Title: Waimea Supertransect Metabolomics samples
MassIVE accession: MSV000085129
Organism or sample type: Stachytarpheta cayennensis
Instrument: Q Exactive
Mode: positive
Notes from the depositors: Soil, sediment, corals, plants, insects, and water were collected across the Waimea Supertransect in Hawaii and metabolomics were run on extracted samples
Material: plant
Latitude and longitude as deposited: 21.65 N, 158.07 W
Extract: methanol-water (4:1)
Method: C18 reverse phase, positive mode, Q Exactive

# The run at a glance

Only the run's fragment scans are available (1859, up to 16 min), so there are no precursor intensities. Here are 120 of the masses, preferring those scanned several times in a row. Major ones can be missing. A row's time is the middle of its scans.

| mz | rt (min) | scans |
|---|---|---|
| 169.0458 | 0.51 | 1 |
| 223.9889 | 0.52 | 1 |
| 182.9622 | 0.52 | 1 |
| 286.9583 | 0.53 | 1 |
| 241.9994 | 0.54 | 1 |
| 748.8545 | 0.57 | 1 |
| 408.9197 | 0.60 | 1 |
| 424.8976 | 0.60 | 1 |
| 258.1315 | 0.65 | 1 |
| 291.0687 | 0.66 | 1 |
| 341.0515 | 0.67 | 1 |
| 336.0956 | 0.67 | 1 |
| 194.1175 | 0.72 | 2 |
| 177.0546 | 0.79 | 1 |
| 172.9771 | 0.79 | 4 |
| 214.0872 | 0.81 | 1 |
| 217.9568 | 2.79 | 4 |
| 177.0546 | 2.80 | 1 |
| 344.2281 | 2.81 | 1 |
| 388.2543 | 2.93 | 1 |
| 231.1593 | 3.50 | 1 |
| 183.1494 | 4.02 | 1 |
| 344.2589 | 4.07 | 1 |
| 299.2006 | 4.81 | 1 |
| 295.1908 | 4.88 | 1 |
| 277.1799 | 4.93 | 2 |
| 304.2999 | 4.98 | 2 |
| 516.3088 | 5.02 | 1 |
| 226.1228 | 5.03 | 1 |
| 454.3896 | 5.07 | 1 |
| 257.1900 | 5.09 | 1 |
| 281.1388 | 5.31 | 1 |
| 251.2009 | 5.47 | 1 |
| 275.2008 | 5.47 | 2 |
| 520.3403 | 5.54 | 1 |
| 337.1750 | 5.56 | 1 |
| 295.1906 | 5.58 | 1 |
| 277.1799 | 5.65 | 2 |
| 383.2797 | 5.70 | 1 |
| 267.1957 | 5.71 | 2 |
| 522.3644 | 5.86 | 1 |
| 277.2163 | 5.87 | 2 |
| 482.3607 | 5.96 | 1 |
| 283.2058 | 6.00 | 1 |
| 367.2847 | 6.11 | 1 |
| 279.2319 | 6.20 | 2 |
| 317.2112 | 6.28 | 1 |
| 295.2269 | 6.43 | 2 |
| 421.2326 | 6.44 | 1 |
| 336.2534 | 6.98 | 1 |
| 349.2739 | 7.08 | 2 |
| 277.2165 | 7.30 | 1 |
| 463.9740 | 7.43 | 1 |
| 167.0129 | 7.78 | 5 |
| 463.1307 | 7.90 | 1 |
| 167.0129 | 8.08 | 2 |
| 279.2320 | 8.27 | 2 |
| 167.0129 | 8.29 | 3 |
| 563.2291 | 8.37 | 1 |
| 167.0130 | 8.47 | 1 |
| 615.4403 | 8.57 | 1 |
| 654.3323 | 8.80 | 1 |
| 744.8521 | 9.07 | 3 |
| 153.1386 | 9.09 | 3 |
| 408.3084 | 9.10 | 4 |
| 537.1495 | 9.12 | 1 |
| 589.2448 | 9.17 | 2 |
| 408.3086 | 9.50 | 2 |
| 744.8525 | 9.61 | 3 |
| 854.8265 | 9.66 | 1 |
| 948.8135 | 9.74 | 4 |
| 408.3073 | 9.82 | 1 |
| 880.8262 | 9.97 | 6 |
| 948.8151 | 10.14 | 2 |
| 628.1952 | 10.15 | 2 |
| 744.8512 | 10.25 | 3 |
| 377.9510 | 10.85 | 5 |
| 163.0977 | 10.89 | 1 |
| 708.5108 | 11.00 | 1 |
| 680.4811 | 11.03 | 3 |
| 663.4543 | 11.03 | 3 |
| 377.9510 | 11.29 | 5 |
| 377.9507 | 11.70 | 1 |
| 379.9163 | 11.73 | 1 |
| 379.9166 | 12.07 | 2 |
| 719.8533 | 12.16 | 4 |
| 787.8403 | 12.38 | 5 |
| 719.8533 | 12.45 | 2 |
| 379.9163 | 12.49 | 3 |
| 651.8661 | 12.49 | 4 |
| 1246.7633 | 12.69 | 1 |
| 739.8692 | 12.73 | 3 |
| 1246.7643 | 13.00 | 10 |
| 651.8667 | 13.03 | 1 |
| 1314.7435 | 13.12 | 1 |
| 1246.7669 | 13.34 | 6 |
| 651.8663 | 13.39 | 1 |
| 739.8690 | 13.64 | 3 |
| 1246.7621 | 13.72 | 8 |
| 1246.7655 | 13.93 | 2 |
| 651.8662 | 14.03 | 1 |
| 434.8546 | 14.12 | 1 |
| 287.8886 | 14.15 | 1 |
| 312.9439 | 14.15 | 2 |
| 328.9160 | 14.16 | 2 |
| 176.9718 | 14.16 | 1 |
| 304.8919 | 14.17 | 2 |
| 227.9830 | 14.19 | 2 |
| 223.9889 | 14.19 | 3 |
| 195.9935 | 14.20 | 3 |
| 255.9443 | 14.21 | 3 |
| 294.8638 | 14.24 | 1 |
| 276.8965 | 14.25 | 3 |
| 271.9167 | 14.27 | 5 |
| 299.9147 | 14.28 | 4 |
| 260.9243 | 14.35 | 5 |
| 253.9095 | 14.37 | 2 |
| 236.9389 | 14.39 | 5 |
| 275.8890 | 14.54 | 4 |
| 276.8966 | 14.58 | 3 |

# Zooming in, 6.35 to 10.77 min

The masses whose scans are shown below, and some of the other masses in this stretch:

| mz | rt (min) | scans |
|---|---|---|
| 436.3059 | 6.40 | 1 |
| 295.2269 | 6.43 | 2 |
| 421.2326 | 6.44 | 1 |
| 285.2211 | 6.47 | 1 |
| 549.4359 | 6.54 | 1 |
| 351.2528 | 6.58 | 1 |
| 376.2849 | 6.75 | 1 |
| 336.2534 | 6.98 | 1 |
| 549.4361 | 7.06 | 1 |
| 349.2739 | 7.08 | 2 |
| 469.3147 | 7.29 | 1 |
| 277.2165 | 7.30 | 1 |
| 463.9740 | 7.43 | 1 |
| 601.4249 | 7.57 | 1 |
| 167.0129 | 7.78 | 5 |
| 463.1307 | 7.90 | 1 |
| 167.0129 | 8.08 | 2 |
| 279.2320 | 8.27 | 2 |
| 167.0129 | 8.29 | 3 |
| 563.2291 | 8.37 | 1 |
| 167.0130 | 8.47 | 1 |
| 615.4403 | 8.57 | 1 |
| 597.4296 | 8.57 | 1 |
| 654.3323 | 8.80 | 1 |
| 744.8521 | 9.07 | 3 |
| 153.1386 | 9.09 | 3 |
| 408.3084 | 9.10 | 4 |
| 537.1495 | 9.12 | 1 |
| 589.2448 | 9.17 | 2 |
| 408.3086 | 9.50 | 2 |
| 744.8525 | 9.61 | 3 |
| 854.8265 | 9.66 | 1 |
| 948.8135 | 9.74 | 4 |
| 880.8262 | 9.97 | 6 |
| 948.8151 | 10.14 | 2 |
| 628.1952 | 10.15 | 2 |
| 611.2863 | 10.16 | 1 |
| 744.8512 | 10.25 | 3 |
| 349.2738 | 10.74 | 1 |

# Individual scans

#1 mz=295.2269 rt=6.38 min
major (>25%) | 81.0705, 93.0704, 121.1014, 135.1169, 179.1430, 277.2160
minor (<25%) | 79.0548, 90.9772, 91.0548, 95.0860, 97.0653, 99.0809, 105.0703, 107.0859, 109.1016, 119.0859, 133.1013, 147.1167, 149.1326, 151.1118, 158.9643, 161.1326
FA 18:3;O, C18H30O3, [M+H]+ (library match). Compound class: fatty acid.
Assigned peaks: 79.0548 C6H7+; 81.0705 C6H9+; 91.0548 C7H7+; 93.0704 C7H9+; 95.0860 C7H11+; 97.0653 C6H9O+; 99.0809 C6H11O+; 105.0703 C8H9+; 107.0859 C8H11+; 109.1016 C8H13+; 119.0859 C9H11+; 121.1014 C9H13+; 133.1013 C10H13+; 135.1169 C10H15+; 147.1167 C11H15+; 149.1326 C11H17+; 151.1118 C10H15O+; 161.1326 C12H17+; 179.1430 C12H19O+; 277.2160 C18H29O2+

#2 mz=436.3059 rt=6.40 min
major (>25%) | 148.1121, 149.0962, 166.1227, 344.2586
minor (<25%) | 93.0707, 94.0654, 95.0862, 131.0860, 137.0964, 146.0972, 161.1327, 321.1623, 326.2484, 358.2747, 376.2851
The ion is C25H42NO5+.
Assigned peaks: 148.1121 C10H14N+; 149.0962 C10H13O+; 166.1227 C10H16NO+; 326.2484 C22H32NO+; 344.2586 C22H34NO2+; 376.2851 C23H38NO3+

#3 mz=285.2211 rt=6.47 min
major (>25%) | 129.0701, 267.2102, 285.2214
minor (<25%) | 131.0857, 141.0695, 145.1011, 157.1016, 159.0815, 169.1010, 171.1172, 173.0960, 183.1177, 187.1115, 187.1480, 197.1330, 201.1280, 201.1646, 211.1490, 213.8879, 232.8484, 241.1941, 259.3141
The ion is C20H29O+.
Assigned peaks: 129.0701 C10H9+; 131.0857 C10H11+; 141.0695 C11H9+; 145.1011 C11H13+; 157.1016 C12H13+; 159.0815 C11H11O+; 169.1010 C13H13+; 171.1172 C13H15+; 173.0960 C12H13O+; 183.1177 C14H15+; 187.1115 C13H15O+; 187.1480 C14H19+; 197.1330 C15H17+; 201.1280 C14H17O+; 201.1646 C15H21+; 211.1490 C16H19+; 285.2214 precursor

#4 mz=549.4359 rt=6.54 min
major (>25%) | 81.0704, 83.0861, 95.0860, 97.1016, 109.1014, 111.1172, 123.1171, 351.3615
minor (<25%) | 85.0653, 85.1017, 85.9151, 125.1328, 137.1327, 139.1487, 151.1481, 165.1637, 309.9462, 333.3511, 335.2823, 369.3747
Likely formula C30H60O8 ([M+H]+, ion C30H61O8+). Likely class: Fatty Acyls.
Assigned peaks: 81.0704 C6H9+; 83.0861 C6H11+; 85.0653 C5H9O+; 85.1017 C6H13+; 95.0860 C7H11+; 97.1016 C7H13+; 109.1014 C8H13+; 111.1172 C8H15+; 123.1171 C9H15+; 125.1328 C9H17+; 137.1327 C10H17+; 139.1487 C10H19+; 151.1481 C11H19+; 165.1637 C12H21+; 369.3747 C24H49O2+
Ranked candidates for C30H60O8 [M+H]+: CC(O)CCCCCCCCCCCCCCCCCCCC(O)CCOC1OC(CO)C(O)C(O)C1O (in silico) (0.17); none of these (0.83)

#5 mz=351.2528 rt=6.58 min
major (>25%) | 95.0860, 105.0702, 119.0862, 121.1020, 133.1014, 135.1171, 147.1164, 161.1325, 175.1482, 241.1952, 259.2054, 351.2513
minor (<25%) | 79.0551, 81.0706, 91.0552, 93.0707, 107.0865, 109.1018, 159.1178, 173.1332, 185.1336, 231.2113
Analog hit: MG 18:2 | [M+H]+ | delta -4.0313 | -H4. That gives C21H34O4 ([M+H]+). The scaffold is a hypothesis.
Assigned peaks: 79.0551 C6H7+; 81.0706 C6H9+; 91.0552 C7H7+; 93.0707 C7H9+; 95.0860 C7H11+; 105.0702 C8H9+; 107.0865 C8H11+; 109.1018 C8H13+; 119.0862 C9H11+; 121.1020 C9H13+; 133.1014 C10H13+; 135.1171 C10H15+; 147.1164 C11H15+; 159.1178 C12H15+; 161.1325 C12H17+; 173.1332 C13H17+; 175.1482 C13H19+; 185.1336 C14H17+; 241.1952 C18H25+; 351.2513 precursor

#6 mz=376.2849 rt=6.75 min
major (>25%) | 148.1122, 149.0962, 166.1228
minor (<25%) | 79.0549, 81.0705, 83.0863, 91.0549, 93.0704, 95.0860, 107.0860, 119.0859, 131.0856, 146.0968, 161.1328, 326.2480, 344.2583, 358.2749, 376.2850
The ion is C23H38NO3+.
Assigned peaks: 148.1122 C10H14N+; 149.0962 C10H13O+; 166.1228 C10H16NO+; 326.2480 C22H32NO+; 344.2583 C22H34NO2+; 376.2850 precursor

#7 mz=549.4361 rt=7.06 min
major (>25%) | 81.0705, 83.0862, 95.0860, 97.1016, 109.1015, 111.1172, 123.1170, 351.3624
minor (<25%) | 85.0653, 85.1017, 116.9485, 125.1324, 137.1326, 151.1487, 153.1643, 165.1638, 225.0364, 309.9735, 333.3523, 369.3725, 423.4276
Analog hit: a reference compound | CC(O)CCCCCCCCCCCCCCCCCCCCCC(O)CCOC1OC(CO)C(O)C(O)C1O | [M+H]+ | delta -28.0313 | -C2H4. Likely C30H60O8, observed as [M+H]+. The link is tentative.
Assigned peaks: 81.0705 C6H9+; 83.0862 C6H11+; 95.0860 C7H11+; 97.1016 C7H13+; 109.1015 C8H13+; 111.1172 C8H15+; 123.1170 C9H15+; 125.1324 C9H17+; 137.1326 C10H17+; 151.1487 C11H19+; 153.1643 C11H21+; 165.1638 C12H21+; 351.3624 C24H47O+; 369.3725 C24H49O2+

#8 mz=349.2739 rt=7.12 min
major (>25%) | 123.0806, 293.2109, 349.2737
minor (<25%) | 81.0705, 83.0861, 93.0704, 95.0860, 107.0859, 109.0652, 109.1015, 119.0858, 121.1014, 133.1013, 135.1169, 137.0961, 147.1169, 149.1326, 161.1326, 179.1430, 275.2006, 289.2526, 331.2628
The ion is C22H37O3+.
Assigned peaks: 81.0705 C6H9+; 83.0861 C6H11+; 93.0704 C7H9+; 95.0860 C7H11+; 107.0859 C8H11+; 109.0652 C7H9O+; 109.1015 C8H13+; 119.0858 C9H11+; 121.1014 C9H13+; 123.0806 C8H11O+; 133.1013 C10H13+; 135.1169 C10H15+; 137.0961 C9H13O+; 147.1169 C11H15+; 149.1326 C11H17+; 161.1326 C12H17+; 179.1430 C12H19O+; 275.2006 C18H27O2+; 289.2526 C20H33O+; 293.2109 C18H29O3+; 331.2628 C22H35O2+; 349.2737 precursor
Ranked candidates for C22H36O3 [M+H]+: CCCC=Cc1oc(CCCCCCCCCCC(=O)O)c(C)c1C (0.17); none of these (0.83)

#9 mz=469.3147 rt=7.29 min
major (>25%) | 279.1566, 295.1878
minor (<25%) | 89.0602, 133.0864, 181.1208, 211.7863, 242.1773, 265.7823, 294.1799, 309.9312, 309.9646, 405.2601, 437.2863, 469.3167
Formula candidates: C24H46NaO7+ 0.08.

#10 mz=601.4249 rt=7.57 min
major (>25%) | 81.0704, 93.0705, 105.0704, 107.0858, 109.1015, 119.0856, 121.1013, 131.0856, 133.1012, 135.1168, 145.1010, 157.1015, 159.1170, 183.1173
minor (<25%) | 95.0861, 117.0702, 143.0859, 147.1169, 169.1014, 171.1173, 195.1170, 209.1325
The ion is C40H57O4+. Likely class: Prenol lipids.
Assigned peaks: 81.0704 C6H9+; 93.0705 C7H9+; 95.0861 C7H11+; 105.0704 C8H9+; 107.0858 C8H11+; 109.1015 C8H13+; 117.0702 C9H9+; 119.0856 C9H11+; 121.1013 C9H13+; 131.0856 C10H11+; 133.1012 C10H13+; 135.1168 C10H15+; 143.0859 C11H11+; 145.1010 C11H13+; 147.1169 C11H15+; 157.1015 C12H13+; 159.1170 C12H15+; 169.1014 C13H13+; 171.1173 C13H15+; 183.1173 C14H15+; 195.1170 C15H15+; 209.1325 C16H17+

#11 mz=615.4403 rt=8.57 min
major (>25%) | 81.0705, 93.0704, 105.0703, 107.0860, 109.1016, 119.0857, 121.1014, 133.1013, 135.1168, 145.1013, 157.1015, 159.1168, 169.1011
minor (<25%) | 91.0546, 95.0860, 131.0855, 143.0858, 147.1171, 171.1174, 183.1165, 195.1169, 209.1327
The ion is C41H59O4+. Likely class: Prenol lipids.
Assigned peaks: 81.0705 C6H9+; 91.0546 C7H7+; 93.0704 C7H9+; 95.0860 C7H11+; 105.0703 C8H9+; 107.0860 C8H11+; 109.1016 C8H13+; 119.0857 C9H11+; 121.1014 C9H13+; 131.0855 C10H11+; 133.1013 C10H13+; 135.1168 C10H15+; 143.0858 C11H11+; 145.1013 C11H13+; 147.1171 C11H15+; 157.1015 C12H13+; 159.1168 C12H15+; 169.1011 C13H13+; 171.1174 C13H15+; 183.1165 C14H15+; 195.1169 C15H15+; 209.1327 C16H17+

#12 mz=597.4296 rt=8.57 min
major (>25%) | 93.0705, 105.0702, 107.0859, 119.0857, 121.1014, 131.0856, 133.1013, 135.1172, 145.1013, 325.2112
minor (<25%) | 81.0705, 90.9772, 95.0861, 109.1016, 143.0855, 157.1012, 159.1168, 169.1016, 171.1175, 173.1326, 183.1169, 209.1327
Best ion formula, uncertain: C41H57O3+.
Assigned peaks: 81.0705 C6H9+; 93.0705 C7H9+; 95.0861 C7H11+; 105.0702 C8H9+; 107.0859 C8H11+; 109.1016 C8H13+; 119.0857 C9H11+; 121.1014 C9H13+; 131.0856 C10H11+; 133.1013 C10H13+; 135.1172 C10H15+; 143.0855 C11H11+; 145.1013 C11H13+; 157.1012 C12H13+; 159.1168 C12H15+; 169.1016 C13H13+; 171.1175 C13H15+; 173.1326 C13H17+; 183.1169 C14H15+; 209.1327 C16H17+

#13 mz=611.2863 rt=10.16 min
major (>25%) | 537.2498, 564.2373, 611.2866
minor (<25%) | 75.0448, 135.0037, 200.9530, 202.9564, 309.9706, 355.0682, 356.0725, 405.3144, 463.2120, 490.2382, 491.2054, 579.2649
Likely formula C35H38N4O6 ([M+H]+, ion C35H39N4O6+). Likely class: Tetrapyrroles and derivatives.
Assigned peaks: 75.0448 C3H7O2+; 135.0037 C2H3N2O5+; 355.0682 C16H11N4O6+; 463.2120 C28H31O6+; 490.2382 C33H32NO3+; 491.2054 C27H29N3O6+•; 537.2498 C32H33N4O4+; 564.2373 C33H32N4O5+•; 611.2866 precursor
Ranked candidates for C35H38N4O6 [M+H]+: CCC1c2cc3[nH]c4c(c3C)C(=O)C(C(=O)OC)c4c3nc(cc4[nH]c(cc(n2)C1C)c(C(C)=O)c4C)C(C)C3CCC(=O)O (0.41); CCc1c(C=O)c2[nH]c1=Cc1[nH]c3c(c1C)C(=O)C(C(=O)OC)C3=C1NC(=Cc3[nH]c(c(C)c3C)C=2)C(C)C1CCC(=O)OC (0.07); CCc1c(C)c2[nH]c1=Cc1[nH]c3c(c1C)C(=O)C(C(=O)OC)C3=C1NC(=Cc3[nH]c(c(C=O)c3C)C=2)C(C)C1CCC(=O)OC (0.04); CCc1c2[nH]c(c1C)C=C1NC(=C3c4[nH]c(c(C)c4C(=O)C3C(=O)OC)C=c3[nH]c(c(C=O)c3CC)=C2)C(CCC(=O)O)C1C (0.04); none of these (0.44)

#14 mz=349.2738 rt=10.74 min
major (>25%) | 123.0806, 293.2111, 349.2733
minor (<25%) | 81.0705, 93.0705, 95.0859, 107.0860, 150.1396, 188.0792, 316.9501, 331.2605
Precursor ion composition C22H37O3+; no structure assigned.
Assigned peaks: 81.0705 C6H9+; 93.0705 C7H9+; 95.0859 C7H11+; 107.0860 C8H11+; 123.0806 C8H11O+; 293.2111 C18H29O3+; 349.2733 precursor

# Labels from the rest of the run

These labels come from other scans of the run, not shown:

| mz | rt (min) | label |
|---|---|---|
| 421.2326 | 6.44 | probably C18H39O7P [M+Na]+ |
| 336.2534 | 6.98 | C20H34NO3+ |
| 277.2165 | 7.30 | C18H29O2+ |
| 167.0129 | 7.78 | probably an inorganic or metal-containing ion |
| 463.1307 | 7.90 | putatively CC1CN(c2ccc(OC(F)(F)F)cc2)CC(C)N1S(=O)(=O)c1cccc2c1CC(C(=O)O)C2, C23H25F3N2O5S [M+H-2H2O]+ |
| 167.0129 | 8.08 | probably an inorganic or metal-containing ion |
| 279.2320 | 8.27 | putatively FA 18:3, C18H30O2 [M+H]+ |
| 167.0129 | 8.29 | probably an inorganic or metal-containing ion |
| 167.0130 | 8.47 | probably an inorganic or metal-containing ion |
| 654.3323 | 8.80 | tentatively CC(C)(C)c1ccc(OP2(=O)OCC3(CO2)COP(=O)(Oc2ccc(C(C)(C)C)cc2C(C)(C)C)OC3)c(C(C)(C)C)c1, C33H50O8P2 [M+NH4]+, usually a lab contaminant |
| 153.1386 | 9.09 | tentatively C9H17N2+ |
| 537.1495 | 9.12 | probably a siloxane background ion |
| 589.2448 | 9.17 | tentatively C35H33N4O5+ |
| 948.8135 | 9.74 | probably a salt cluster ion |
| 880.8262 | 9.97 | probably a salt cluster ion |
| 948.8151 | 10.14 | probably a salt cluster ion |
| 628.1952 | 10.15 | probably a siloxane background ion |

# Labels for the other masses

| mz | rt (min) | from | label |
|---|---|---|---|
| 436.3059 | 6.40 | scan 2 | C25H42NO5+ |
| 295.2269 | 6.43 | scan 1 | putatively FA 18:3;O, C18H30O3 [M+H]+ |
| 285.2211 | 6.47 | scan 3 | C20H29O+ |
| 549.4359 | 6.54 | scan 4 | probably C30H60O8 [M+H]+ |
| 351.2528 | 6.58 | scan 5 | probably C21H34O4 [M+H]+ |
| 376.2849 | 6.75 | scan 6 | C23H38NO3+ |
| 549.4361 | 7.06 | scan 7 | probably C30H60O8 [M+H]+ |
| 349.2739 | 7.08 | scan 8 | C22H37O3+ |
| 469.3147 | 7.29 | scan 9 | unknown |
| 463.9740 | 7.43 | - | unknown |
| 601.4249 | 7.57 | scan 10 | C40H57O4+ |
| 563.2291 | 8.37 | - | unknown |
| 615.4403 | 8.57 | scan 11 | C41H59O4+ |
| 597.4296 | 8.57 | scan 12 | tentatively C41H57O3+ |
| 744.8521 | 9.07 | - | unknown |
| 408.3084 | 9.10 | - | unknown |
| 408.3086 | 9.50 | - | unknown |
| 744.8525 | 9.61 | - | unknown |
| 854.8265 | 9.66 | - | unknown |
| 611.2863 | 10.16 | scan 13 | probably C35H38N4O6 [M+H]+ |
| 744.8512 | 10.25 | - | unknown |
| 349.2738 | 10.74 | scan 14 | C22H37O3+ |